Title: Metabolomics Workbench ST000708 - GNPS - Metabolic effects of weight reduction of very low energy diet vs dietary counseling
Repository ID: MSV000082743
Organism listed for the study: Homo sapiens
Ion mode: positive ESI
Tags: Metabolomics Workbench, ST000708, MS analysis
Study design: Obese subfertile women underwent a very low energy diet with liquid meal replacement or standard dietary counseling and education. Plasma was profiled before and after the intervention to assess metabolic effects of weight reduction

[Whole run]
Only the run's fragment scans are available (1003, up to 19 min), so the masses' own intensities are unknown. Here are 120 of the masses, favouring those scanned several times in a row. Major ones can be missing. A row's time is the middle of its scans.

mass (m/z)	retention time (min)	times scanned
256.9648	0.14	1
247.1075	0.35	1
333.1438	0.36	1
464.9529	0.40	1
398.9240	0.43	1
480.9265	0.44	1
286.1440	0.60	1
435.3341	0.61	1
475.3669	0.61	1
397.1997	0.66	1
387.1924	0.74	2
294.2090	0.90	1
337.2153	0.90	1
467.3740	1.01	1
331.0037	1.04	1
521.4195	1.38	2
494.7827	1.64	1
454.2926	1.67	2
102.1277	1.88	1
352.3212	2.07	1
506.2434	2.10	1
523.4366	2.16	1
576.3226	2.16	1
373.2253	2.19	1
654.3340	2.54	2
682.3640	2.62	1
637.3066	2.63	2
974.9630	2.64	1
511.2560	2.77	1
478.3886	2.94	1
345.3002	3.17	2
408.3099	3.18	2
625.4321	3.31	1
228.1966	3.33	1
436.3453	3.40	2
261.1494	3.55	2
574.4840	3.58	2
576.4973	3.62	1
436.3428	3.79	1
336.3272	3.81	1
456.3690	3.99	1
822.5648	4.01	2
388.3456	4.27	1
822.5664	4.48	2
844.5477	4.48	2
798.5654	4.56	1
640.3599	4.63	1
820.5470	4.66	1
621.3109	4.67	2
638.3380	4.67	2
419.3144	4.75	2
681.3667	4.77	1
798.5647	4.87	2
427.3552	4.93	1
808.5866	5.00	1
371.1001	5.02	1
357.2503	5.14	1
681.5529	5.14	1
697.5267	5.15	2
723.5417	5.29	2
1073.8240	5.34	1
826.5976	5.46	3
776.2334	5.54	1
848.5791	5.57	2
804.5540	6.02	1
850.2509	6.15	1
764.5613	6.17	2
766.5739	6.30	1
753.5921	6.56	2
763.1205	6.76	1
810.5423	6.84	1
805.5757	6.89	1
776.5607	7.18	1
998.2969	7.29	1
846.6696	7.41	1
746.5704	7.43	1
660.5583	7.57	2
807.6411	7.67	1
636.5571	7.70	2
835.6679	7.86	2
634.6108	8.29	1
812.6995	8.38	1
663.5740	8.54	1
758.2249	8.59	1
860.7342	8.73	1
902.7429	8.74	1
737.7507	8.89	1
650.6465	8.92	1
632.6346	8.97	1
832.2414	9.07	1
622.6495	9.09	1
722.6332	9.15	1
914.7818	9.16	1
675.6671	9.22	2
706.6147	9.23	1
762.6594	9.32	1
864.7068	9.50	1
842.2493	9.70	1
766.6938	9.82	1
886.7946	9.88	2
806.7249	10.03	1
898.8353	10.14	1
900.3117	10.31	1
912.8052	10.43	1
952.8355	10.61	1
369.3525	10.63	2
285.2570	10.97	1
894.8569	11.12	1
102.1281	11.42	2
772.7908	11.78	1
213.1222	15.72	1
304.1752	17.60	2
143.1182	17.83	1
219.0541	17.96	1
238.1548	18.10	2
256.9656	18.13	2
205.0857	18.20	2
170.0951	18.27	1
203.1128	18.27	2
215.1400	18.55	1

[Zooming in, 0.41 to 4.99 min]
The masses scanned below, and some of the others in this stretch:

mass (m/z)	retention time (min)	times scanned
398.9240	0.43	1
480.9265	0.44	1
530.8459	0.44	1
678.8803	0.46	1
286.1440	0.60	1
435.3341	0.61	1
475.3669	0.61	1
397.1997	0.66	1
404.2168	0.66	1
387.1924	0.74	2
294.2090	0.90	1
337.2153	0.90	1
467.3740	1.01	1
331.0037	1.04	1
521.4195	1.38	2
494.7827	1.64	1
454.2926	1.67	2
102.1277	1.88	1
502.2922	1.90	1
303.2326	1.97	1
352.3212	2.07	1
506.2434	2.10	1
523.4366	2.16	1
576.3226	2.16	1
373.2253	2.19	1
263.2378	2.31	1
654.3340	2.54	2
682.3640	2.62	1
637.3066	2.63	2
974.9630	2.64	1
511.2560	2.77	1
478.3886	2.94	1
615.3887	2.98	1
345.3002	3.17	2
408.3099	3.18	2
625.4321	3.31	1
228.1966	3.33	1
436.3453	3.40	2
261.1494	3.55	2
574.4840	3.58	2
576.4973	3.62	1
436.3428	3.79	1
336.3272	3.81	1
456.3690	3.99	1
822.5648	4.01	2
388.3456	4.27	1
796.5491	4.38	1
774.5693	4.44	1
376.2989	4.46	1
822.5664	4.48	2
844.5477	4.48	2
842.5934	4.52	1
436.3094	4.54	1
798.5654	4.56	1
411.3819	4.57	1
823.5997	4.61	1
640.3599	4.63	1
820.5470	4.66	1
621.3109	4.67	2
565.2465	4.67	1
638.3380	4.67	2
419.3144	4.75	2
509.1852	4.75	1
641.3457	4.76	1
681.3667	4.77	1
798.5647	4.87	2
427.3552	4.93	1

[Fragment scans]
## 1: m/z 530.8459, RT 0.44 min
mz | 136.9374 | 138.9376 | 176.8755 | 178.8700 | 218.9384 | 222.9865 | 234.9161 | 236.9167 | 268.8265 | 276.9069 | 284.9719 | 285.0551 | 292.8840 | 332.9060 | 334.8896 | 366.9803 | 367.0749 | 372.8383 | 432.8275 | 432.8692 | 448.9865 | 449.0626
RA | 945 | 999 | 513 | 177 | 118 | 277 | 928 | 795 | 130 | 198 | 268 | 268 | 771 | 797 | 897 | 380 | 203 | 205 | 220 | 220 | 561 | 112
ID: Likely inorganic or metal-containing ion.

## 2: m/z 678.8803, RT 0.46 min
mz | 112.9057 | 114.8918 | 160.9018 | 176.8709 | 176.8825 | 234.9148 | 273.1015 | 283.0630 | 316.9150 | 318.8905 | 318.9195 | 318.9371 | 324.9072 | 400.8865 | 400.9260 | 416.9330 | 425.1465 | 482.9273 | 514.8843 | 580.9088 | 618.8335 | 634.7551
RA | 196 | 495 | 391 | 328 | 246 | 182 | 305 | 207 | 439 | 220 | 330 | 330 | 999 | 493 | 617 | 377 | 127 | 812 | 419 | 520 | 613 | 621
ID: Likely inorganic or metal-containing ion.

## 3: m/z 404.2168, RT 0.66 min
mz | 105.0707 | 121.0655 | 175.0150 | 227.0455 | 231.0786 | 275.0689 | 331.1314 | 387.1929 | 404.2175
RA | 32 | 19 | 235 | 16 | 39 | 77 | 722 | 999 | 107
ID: Candidate ion formulas, none certain: C21H30N3O5+ 0.42. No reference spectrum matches.

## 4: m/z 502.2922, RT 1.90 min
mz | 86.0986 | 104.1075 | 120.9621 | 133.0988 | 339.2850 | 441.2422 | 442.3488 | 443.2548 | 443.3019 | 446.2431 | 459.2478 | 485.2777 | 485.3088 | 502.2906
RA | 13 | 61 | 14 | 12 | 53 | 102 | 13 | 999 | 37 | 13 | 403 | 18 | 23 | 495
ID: Likely the lipid LPE 18:1 (C23H46NO7P, [M+Na]+).
Peak formulas, by exact mass: m/z 502.2906 C23H46NNaO7P+ precursor; m/z 459.2478 C21H41NaO7P+ (C2H5N lost); m/z 104.1075 C5H14NO+

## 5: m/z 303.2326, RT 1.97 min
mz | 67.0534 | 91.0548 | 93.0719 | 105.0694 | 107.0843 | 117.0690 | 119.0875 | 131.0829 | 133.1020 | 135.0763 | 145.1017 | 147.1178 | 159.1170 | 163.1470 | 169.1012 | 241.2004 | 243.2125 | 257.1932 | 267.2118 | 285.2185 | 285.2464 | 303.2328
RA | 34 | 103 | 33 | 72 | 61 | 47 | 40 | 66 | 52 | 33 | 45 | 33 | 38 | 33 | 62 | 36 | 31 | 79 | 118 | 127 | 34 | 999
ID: The ion is C20H31O2+.

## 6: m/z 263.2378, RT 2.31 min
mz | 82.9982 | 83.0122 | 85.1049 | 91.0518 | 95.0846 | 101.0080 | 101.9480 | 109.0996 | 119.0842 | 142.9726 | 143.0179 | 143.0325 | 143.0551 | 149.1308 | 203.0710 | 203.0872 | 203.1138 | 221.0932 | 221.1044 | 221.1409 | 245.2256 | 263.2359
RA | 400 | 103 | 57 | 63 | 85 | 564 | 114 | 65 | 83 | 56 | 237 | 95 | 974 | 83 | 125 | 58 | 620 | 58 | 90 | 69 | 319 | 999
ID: No confident formula. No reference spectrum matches.

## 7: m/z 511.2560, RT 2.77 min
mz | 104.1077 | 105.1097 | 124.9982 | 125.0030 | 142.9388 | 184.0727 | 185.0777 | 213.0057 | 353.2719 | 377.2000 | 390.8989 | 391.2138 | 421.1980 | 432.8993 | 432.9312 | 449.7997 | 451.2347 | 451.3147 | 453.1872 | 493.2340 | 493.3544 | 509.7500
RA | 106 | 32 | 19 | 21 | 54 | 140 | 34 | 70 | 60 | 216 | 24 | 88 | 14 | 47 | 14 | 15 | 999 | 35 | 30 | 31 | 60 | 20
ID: Mass differences fit C2H4O2 to 451.2347. Small ions: 104.1077 C5H14NO+. No confident formula. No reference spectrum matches.

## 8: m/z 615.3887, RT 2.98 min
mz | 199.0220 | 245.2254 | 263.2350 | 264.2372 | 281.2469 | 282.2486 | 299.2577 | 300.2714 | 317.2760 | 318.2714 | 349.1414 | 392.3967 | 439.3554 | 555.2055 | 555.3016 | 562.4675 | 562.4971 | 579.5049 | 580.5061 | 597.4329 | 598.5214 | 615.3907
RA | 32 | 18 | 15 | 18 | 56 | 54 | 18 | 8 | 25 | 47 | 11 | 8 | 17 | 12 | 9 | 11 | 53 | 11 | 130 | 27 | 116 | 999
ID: The ion is C34H56NaO8+. This ion alone may not settle the call.

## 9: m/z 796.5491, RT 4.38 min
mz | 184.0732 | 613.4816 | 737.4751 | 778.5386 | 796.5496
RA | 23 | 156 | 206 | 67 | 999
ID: Tentatively the lipid PC 34:2;O (C42H80NO9P, [M+Na]+). This ion alone may not settle the call.
Peak formulas, by exact mass: m/z 796.5496 C42H80NNaO9P+ precursor; m/z 778.5386 C42H78NNaO8P+ (H2O lost); m/z 737.4751 C39H71NaO9P+ (C3H9N lost)

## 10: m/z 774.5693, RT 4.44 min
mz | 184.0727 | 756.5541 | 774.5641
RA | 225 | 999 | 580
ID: Appears at about the same time as scan 9, and together they fit one molecule, C42H80NO9P, as [M+Na]+ there and [M+H]+ here. Likely the lipid PC 34:2;O (C42H80NO9P, [M+H]+).
Peak formulas, by exact mass: m/z 774.5641 C42H81NO9P+ precursor; m/z 756.5541 C42H79NO8P+ (H2O lost)

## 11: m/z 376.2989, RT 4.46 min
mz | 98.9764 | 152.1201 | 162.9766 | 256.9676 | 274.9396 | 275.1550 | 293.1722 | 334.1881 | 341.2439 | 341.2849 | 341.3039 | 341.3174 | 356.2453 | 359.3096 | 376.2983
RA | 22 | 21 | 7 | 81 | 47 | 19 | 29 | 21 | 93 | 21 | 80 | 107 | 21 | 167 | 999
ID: The ion is C22H43KNO+. This ion alone may not settle the call.

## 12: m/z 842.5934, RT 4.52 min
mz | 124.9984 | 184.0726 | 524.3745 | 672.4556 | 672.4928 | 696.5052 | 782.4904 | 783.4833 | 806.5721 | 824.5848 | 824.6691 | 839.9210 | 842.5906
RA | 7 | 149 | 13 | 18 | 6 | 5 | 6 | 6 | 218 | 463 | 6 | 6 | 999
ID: Mass differences fit H2O to 824.5848, 2 H2O to 806.5721. No confident formula. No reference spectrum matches.

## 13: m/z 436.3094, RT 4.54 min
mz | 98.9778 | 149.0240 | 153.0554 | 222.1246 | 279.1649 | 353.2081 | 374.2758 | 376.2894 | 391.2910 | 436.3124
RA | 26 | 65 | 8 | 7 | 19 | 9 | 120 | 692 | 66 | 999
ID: Mass differences fit C2H4O2 to 376.2894. Candidate ion formulas, none certain: C22H46NO5S+ 0.20. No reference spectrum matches.

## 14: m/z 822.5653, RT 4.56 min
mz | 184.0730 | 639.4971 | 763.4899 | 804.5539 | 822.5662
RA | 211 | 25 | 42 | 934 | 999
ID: Likely the lipid PC 38:6;O (C46H80NO9P, [M+H]+).
Peak formulas, by exact mass: m/z 822.5662 C46H81NO9P+ precursor; m/z 804.5539 C46H79NO8P+ (H2O lost); m/z 763.4899 C43H72O9P+ (C3H9N lost); m/z 184.0730 C5H15NO4P+

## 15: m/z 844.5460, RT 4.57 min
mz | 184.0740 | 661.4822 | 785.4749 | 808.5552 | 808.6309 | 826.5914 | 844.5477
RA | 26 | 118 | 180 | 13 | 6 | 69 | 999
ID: Elutes with scan 14, and together they fit one molecule, C46H80NO9P, as [M+H]+ there and [M+Na]+ here. Likely the lipid PC 38:6;O (C46H80NO9P, [M+Na]+).
Peak formulas, by exact mass: m/z 844.5477 C46H80NNaO9P+ precursor; m/z 808.5552 C45H79NO9P+ (CHNa lost); m/z 785.4749 C43H71NaO9P+ (C3H9N lost)

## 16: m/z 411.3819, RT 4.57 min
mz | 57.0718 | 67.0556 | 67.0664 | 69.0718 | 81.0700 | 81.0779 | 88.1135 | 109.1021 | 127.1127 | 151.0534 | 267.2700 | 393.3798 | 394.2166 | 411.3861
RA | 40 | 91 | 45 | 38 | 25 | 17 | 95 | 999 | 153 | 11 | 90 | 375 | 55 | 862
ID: Best ion formula, uncertain: C26H51O3+. A better scan would help confirm this.
Peak formulas, by exact mass: m/z 411.3861 C26H51O3+ precursor; m/z 267.2700 C18H35O+ (C8H16O2 lost); m/z 127.1127 C8H15O+; m/z 109.1021 C8H13+

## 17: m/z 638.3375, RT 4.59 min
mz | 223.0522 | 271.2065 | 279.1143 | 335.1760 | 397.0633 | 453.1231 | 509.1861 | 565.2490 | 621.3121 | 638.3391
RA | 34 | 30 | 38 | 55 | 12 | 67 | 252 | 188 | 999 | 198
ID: Best ion formula, uncertain: C33H54NO7P2+.
Peak formulas, by exact mass: m/z 638.3391 C33H54NO7P2+ precursor; m/z 621.3121 C33H51O7P2+ (NH3 lost); m/z 565.2490 C29H43O7P2+ (C4H11N lost); m/z 509.1861 C25H35O7P2+ (C8H19N lost); m/z 453.1231 C21H27O7P2+ (C12H27N lost); m/z 335.1760 C12H33O6P2+
Chance of each structure for C33H50O7P2 [M+NH4]+: CC(C)(C)c1ccc(OP2OCC3(CO2)COP(=O)(Oc2ccc(C(C)(C)C)cc2C(C)(C)C)OC3)c(C(C)(C)C)c1: 39%; none of these: 61%

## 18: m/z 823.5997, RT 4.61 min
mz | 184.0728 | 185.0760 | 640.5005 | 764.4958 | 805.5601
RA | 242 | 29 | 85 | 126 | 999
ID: Best ion formula, uncertain: C46H84N2O8P+. This ion alone may not settle the call.
Peak formulas, by exact mass: m/z 805.5601 C46H80NO8P+•; m/z 184.0728 C5H15NO4P+

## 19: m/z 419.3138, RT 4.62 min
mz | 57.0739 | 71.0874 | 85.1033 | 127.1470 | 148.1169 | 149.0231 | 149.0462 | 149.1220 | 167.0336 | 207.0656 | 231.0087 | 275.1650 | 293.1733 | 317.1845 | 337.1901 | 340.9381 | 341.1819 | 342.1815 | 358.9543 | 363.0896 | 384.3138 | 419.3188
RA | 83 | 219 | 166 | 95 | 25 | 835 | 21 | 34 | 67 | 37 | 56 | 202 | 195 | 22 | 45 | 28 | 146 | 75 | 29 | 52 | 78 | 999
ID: Best ion formula, uncertain: C26H43O4+. A better scan would help confirm this.
Peak formulas, by exact mass: m/z 419.3188 C26H43O4+ precursor; m/z 275.1650 C17H23O3+ (C9H20O lost); m/z 207.0656 C11H11O4+; m/z 167.0336 C8H7O4+; m/z 149.0231 C8H5O3+
Chance of each structure for C26H42O4 [M+H]+: Diisononyl phthalate, CC(C)CCCCCCOC(=O)c1ccccc1C(=O)OCCCCCCC(C)C: 18%; bis(4,5-dimethylheptyl) benzene-1,2-dicarboxylate, CCC(C)C(C)CCCOC(=O)c1ccccc1C(=O)OCCCC(C)C(C)CC: 4%; Bis(3,5,5-trimethylhexyl) phthalate, CC(CCOC(=O)c1ccccc1C(=O)OCCC(C)CC(C)(C)C)CC(C)(C)C: 3%; none of these: 75%

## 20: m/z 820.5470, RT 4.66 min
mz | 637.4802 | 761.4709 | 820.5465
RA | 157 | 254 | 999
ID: Likely formula C44H80NO9P ([M+Na]+, ion C44H80NNaO9P+). Likely class: Glycerophospholipids.
Peak formulas, by exact mass: m/z 820.5465 C44H80NNaO9P+ precursor; m/z 761.4709 C41H71NaO9P+ (C3H9N lost)

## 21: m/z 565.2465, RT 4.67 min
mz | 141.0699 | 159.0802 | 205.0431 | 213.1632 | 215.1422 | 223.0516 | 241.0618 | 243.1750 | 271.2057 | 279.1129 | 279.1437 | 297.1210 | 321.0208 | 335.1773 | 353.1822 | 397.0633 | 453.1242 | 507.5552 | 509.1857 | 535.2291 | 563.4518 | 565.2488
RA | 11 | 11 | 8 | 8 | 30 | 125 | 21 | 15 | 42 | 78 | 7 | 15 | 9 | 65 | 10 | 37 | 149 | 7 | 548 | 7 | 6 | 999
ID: Best ion formula, uncertain: C29H43O7P2+.
Peak formulas, by exact mass: m/z 565.2488 C29H43O7P2+ precursor; m/z 509.1857 C25H35O7P2+ (C4H8 lost); m/z 453.1242 C21H27O7P2+ (C8H16 lost); m/z 397.0633 C17H19O7P2+ (C12H24 lost); m/z 279.1129 C8H25O6P2+; m/z 271.2057 C19H27O+; m/z 223.0516 C11H12O3P+

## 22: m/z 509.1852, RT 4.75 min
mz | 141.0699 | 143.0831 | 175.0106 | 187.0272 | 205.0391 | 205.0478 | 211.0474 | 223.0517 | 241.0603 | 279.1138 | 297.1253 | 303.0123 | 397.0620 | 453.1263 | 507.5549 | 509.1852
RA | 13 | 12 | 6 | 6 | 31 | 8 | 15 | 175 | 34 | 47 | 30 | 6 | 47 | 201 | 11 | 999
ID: Likely metal adduct ion.

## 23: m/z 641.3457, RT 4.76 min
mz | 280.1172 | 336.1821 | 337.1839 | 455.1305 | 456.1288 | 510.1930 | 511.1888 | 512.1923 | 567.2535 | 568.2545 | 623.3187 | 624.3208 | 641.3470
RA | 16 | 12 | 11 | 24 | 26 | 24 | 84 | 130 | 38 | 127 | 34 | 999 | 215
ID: Mass differences fit NH3 to 624.3208. Candidate ion formulas, none certain: C36H53N2O4S2+ 0.38; C30H54N2NaO9S+ 0.38. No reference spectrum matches.

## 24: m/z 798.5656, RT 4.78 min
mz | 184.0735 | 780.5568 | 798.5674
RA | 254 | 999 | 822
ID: Likely formula C44H80NO9P ([M+H]+, ion C44H81NO9P+).
Peak formulas, by exact mass: m/z 798.5674 C44H81NO9P+ precursor; m/z 780.5568 C44H79NO8P+ (H2O lost); m/z 184.0735 C5H15NO4P+

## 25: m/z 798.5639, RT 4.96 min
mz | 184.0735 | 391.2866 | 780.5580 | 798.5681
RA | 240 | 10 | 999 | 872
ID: Likely formula C44H80NO9P ([M+H]+, ion C44H81NO9P+). Likely class: Glycerophospholipids.
Peak formulas, by exact mass: m/z 798.5681 C44H81NO9P+ precursor; m/z 780.5580 C44H79NO8P+ (H2O lost); m/z 184.0735 C5H15NO4P+

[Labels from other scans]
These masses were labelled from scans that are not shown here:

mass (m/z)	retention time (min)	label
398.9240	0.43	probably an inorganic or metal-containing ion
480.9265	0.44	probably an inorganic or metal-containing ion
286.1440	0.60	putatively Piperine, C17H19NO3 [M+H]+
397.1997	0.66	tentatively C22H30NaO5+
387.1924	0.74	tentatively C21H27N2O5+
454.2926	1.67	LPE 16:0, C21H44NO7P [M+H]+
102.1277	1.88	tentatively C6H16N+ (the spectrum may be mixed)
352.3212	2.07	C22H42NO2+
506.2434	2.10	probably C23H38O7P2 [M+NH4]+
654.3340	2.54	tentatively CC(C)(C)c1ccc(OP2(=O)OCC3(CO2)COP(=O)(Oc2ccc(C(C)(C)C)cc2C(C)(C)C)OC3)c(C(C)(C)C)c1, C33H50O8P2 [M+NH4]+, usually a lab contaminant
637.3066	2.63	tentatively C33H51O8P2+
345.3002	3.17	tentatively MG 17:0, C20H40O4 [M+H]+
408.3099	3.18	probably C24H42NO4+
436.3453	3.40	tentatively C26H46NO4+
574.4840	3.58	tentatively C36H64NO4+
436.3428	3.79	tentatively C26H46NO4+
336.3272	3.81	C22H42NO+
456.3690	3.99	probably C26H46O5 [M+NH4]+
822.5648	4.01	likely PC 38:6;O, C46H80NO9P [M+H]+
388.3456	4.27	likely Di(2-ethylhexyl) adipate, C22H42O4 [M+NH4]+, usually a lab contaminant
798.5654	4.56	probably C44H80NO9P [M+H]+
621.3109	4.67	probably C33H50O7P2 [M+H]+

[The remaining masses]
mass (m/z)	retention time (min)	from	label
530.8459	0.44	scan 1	probably an inorganic or metal-containing ion
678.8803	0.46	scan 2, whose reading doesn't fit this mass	unassigned
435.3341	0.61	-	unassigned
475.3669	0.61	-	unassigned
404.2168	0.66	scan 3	unassigned
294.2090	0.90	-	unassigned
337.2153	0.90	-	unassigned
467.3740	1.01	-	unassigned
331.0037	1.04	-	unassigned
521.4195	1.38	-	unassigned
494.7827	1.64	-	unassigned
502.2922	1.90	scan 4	likely LPE 18:1, C23H46NO7P [M+Na]+
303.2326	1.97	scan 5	probably C20H31O2+
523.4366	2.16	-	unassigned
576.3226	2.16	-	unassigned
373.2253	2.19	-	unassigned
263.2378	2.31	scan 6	unassigned
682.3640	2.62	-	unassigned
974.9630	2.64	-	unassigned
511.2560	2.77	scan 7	unassigned
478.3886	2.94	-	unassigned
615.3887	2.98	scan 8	probably C34H56NaO8+
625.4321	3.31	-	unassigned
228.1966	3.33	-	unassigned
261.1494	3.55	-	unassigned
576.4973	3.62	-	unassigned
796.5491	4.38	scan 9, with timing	probably [M+Na]+ of the molecule that gives 774.5693 (likely PC 34:2;O)
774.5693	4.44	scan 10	likely PC 34:2;O, C42H80NO9P [M+H]+
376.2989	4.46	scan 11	probably C22H43KNO+
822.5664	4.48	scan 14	likely PC 38:6;O, C46H80NO9P [M+H]+
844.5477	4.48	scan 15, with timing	probably [M+Na]+ of the molecule that gives 822.5664 (likely PC 38:6;O)
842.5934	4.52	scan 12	unassigned
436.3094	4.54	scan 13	unassigned
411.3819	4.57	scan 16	tentatively C26H51O3+
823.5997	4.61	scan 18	tentatively C46H84N2O8P+
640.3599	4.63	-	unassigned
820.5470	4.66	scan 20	probably C44H80NO9P [M+Na]+
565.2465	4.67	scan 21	tentatively C29H43O7P2+
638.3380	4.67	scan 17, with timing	probably [M+NH4]+ of the molecule that gives 621.3109 (C33H50O7P2)
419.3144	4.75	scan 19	tentatively C26H43O4+
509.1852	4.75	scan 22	probably a metal adduct ion
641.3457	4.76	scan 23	unassigned
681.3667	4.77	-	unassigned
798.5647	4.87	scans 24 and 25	probably C44H80NO9P [M+H]+
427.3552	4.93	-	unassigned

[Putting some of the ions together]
- At 4.44 min, 2 masses probably come from one molecule, likely PC 34:2;O (C42H80NO9P): 774.5693 [M+H]+ and 796.5491 [M+Na]+.
- At 4.48 min, 2 masses probably come from one molecule, likely PC 38:6;O (C46H80NO9P): 822.5664 [M+H]+ and 844.5477 [M+Na]+.
- At 4.67 min, 2 masses probably come from one molecule, C33H50O7P2: 621.3109 [M+H]+ and 638.3380 [M+NH4]+.